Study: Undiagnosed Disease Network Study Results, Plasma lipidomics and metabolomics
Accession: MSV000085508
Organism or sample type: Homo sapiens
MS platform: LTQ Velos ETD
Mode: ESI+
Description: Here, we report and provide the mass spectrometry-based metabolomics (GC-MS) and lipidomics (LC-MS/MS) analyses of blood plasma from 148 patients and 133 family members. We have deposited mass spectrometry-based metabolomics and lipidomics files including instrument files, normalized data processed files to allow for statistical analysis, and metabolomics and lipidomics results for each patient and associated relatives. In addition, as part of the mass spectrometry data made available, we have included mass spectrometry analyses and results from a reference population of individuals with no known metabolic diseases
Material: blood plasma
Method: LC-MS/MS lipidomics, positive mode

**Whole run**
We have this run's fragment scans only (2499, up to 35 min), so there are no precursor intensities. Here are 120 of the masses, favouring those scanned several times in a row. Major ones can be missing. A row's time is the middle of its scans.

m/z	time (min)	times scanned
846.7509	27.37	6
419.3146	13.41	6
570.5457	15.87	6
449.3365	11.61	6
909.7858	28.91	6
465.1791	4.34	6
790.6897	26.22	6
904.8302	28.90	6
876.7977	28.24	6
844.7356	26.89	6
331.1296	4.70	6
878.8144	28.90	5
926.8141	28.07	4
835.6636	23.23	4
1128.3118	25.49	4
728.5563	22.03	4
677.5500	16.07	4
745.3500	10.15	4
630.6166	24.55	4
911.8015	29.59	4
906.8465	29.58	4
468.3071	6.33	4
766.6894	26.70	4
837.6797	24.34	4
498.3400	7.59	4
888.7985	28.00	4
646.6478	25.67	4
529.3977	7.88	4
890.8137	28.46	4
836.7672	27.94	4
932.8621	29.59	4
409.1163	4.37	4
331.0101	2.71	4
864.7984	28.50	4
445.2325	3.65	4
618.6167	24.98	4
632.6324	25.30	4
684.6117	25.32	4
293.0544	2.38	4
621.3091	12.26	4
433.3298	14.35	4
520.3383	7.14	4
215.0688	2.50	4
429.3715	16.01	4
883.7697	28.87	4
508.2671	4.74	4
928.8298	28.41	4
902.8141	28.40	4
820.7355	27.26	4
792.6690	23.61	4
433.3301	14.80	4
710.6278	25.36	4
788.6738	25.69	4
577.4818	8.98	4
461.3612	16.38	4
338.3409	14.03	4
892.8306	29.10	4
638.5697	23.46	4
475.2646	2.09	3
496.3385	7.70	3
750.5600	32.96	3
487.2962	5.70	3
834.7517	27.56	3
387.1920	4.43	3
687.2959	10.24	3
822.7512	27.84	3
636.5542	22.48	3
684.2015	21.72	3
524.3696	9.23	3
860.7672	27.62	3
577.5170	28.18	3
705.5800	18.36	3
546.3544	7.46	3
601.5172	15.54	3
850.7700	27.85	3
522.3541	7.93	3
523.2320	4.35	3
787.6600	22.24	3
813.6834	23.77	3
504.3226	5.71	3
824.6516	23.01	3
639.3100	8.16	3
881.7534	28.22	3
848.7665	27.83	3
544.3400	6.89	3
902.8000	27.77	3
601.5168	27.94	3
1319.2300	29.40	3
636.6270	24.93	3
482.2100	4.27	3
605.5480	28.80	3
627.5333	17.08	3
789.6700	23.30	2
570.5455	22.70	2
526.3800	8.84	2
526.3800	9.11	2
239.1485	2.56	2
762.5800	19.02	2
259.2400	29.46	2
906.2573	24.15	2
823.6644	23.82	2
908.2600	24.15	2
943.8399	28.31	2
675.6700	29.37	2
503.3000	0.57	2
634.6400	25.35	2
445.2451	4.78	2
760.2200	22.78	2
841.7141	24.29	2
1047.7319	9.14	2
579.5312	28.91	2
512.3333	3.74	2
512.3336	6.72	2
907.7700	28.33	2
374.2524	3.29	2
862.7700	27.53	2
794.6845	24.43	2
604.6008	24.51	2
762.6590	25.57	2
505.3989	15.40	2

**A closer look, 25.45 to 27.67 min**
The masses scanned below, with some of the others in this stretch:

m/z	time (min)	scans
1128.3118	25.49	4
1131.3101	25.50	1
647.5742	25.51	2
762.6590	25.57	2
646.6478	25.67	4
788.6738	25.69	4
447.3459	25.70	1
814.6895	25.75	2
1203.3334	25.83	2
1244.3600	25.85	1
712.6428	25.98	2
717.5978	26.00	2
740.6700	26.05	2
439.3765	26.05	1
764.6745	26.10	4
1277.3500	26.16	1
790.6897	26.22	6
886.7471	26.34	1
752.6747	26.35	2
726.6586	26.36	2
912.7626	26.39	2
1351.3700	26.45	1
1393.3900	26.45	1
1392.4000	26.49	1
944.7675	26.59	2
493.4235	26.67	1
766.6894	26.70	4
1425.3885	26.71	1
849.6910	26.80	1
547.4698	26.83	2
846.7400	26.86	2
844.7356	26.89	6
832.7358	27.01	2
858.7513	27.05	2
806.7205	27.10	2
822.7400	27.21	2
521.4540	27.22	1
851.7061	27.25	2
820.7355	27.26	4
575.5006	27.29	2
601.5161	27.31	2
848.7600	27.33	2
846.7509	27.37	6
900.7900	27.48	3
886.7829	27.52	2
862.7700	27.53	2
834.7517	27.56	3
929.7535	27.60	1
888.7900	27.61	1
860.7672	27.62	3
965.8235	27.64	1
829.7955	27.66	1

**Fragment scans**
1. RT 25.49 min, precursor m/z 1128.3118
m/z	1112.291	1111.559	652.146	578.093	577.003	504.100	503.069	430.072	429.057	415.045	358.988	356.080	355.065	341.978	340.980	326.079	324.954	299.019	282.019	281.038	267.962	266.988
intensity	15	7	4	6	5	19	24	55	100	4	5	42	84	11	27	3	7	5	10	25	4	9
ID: Reads as siloxane background ion. A better scan would help confirm this.

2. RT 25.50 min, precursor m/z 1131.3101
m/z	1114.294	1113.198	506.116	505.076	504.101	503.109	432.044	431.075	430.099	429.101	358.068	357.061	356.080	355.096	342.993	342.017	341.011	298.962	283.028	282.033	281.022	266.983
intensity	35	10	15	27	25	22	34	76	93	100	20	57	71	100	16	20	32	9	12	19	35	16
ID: Reads as siloxane background ion. A better scan would help confirm this.

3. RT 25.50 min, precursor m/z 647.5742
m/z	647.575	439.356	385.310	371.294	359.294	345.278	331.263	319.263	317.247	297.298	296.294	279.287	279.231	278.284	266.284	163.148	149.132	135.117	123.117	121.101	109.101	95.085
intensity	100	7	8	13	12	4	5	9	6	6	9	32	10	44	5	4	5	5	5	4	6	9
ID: By mass alone: 163.148 C12H19+, 149.132 C11H17+, 135.117 C10H15+, 123.117 C9H15+, 121.101 C9H13+, 109.101 C8H13+, 95.085 C7H11+. Formula: undetermined. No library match.

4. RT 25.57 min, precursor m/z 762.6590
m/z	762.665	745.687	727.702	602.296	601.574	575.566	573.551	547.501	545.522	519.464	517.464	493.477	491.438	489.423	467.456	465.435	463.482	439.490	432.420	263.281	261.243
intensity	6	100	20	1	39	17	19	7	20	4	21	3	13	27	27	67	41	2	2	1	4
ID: The ion is C47H88NO6+. A better scan would help confirm this.

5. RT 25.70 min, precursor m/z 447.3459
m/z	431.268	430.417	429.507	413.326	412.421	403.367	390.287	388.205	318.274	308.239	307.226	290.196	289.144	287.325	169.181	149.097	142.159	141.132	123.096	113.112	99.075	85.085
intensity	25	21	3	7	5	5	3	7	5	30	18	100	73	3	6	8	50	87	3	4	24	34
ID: Ion formula probably C28H47O4+. Much of the strong signal is not assigned to this ion.

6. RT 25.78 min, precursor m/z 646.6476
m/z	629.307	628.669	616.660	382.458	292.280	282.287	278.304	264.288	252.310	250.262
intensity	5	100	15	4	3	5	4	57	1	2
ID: Ion formula probably C43H84NO2+. A better scan would help confirm this. Much of the strong signal is not assigned to this ion.

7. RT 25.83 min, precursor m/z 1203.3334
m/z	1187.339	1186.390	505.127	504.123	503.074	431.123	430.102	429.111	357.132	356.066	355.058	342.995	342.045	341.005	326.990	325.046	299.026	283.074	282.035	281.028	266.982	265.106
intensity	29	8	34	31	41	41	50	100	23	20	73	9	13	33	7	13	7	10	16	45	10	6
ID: Reads as siloxane background ion. A better scan would help confirm this.

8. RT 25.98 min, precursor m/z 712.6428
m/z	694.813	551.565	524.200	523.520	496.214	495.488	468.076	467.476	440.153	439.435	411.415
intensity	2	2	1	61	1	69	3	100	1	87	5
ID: Ion formula probably C43H86NO6+. A better scan would help confirm this.

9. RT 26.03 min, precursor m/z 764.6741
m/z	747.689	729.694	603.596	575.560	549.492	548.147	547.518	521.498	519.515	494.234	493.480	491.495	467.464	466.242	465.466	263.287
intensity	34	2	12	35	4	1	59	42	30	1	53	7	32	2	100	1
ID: The ion is C47H90NO6+. A better scan would help confirm this.

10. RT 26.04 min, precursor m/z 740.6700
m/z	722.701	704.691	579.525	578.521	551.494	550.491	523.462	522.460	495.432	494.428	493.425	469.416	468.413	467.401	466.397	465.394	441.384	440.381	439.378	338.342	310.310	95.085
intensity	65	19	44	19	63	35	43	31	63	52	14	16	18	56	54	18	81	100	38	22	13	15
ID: By mass alone: 95.085 C7H11+. Formula: undetermined. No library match.

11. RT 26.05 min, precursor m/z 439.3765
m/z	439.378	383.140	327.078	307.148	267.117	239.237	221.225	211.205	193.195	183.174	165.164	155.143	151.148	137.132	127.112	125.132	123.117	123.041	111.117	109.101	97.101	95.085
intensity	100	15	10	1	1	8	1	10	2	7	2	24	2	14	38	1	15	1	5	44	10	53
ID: Ion formula probably C27H51O4+. Class: Glycerolipids.
Peak assignments: 439.378 precursor; 239.237 C16H31O+; 211.205 C14H27O+; 183.174 C12H23O+; 165.164 C12H21+; 155.143 C10H19O+; 151.148 C11H19+; 137.132 C10H17+; 127.112 C8H15O+; 123.117 C9H15+; 111.117 C8H15+; 109.101 C8H13+; 97.101 C7H13+; 95.085 C7H11+

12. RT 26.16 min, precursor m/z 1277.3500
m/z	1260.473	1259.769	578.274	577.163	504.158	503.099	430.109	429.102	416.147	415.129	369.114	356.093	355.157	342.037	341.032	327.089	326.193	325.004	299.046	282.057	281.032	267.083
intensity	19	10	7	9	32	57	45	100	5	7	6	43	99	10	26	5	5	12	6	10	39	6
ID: Reads as siloxane background ion. A better scan would help confirm this.

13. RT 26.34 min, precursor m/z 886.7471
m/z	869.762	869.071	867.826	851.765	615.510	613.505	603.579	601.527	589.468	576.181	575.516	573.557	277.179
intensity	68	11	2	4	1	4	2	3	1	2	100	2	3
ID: Ion formula probably C55H100NO7+. A better scan would help confirm this.

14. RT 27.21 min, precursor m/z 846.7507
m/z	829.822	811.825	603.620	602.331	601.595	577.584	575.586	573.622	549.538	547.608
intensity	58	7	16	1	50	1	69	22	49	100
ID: The ion is C53H100NO6+. A better scan would help confirm this.

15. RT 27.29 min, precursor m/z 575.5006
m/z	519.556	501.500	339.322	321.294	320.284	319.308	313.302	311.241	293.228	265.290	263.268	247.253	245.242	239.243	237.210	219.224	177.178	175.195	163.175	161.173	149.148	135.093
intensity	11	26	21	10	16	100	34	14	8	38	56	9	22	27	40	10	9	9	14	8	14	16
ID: The ion is C37H67O4+. A better scan would help confirm this.

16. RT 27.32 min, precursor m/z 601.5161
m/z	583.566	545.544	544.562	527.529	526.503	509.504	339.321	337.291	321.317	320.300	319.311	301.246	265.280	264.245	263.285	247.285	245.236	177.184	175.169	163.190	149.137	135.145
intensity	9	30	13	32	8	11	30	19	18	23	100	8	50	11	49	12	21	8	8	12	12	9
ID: Ion formula probably C39H69O4+. A better scan would help confirm this.

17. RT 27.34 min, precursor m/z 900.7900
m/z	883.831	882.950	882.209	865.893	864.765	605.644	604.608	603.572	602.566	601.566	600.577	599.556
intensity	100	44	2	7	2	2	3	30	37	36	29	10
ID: Ion formula probably C57H104NO6+. What was isolated is the M+2 isotope of that ion.

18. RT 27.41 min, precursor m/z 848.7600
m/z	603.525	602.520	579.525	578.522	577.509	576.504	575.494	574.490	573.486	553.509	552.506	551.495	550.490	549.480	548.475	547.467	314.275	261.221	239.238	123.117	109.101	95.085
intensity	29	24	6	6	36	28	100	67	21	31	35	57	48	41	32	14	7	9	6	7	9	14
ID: The ion is C53H100NO6+. What was isolated is the M+2 isotope of that ion.

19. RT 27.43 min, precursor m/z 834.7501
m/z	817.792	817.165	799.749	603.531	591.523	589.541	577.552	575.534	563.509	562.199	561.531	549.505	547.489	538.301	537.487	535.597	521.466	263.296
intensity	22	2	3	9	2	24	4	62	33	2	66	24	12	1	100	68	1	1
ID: Ion formula probably C52H100NO6+.

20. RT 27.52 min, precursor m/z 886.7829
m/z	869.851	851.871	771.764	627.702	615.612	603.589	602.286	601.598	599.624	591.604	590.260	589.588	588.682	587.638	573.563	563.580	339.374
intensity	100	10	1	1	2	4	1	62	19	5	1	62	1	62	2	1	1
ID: Ion formula probably C56H104NO6+. A better scan would help confirm this.

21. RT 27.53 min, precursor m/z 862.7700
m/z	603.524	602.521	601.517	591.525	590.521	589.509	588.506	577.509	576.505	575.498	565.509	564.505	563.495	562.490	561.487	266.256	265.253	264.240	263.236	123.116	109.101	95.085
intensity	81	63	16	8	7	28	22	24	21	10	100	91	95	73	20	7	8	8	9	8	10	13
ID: Ion formula probably C54H102NO6+. What was isolated is the M+2 isotope of that ion.

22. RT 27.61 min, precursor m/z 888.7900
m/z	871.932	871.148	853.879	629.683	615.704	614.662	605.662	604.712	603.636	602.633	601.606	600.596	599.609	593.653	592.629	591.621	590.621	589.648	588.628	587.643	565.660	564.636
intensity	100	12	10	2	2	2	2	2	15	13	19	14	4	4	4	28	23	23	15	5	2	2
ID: The ion is C56H104NO6+. What was isolated is the M+2 isotope of that ion.

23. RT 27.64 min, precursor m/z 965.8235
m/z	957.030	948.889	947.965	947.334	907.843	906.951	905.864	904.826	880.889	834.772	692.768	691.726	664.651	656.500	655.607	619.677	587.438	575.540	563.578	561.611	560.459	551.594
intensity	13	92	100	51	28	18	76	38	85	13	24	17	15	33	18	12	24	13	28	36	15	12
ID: Ion formula probably C61H109N2O6+. This ion alone may not settle the call.

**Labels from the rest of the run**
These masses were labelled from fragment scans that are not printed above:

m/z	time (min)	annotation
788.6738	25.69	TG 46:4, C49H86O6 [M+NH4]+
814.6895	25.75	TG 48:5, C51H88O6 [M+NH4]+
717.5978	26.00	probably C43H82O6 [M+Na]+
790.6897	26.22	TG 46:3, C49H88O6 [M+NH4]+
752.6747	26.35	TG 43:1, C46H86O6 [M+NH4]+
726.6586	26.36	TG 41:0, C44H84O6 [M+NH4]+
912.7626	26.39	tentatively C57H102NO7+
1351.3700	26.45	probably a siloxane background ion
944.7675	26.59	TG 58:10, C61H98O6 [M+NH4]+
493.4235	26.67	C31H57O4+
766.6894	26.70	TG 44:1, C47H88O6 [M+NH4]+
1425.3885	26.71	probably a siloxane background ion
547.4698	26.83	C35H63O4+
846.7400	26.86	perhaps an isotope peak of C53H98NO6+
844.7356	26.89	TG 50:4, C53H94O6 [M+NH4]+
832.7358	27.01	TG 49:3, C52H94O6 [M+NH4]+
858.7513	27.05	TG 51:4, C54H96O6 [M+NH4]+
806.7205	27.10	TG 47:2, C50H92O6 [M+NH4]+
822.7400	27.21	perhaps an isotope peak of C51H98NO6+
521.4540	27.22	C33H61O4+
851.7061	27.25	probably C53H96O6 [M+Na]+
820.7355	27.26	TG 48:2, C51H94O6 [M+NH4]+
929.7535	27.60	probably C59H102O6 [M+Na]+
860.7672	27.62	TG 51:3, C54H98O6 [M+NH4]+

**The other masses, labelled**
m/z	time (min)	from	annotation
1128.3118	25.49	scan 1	probably a siloxane background ion
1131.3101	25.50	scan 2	probably a siloxane background ion
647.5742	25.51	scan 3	no label
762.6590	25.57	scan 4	probably C47H88NO6+
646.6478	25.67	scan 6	tentatively C43H84NO2+ (the spectrum may be mixed)
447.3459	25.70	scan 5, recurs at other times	tentatively C28H47O4+ (the spectrum may be mixed) (perhaps background, or a peak's tail)
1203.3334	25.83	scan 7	probably a siloxane background ion
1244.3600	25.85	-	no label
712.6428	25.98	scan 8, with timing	probably [M+NH4]+ of the molecule that gives 717.5978 (C43H82O6)
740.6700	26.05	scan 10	no label
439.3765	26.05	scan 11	tentatively C27H51O4+
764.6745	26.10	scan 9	probably C47H90NO6+
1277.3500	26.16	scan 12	probably a siloxane background ion
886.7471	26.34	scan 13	tentatively C55H100NO7+
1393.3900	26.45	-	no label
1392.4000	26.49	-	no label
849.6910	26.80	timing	probably [M+Na]+ of the molecule that gives 844.7356 (TG 50:4)
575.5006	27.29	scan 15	probably C37H67O4+
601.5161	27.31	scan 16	tentatively C39H69O4+
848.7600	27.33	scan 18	perhaps an isotope peak of C53H100NO6+
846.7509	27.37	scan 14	probably C53H100NO6+
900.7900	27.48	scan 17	perhaps an isotope peak of C57H104NO6+
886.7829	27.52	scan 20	tentatively C56H104NO6+
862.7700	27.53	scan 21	perhaps an isotope peak of C54H102NO6+
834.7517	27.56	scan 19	tentatively C52H100NO6+
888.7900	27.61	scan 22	perhaps an isotope peak of C56H104NO6+
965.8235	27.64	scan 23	tentatively C61H109N2O6+
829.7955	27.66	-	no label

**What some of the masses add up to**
- At 26.00 min, 2 masses probably come from one molecule, C43H82O6: 717.5978 [M+Na]+ and 712.6428 [M+NH4]+.
- At 26.89 min, 2 masses probably come from one molecule, TG 50:4 (C53H94O6): 844.7356 [M+NH4]+ and 849.6910 [M+Na]+.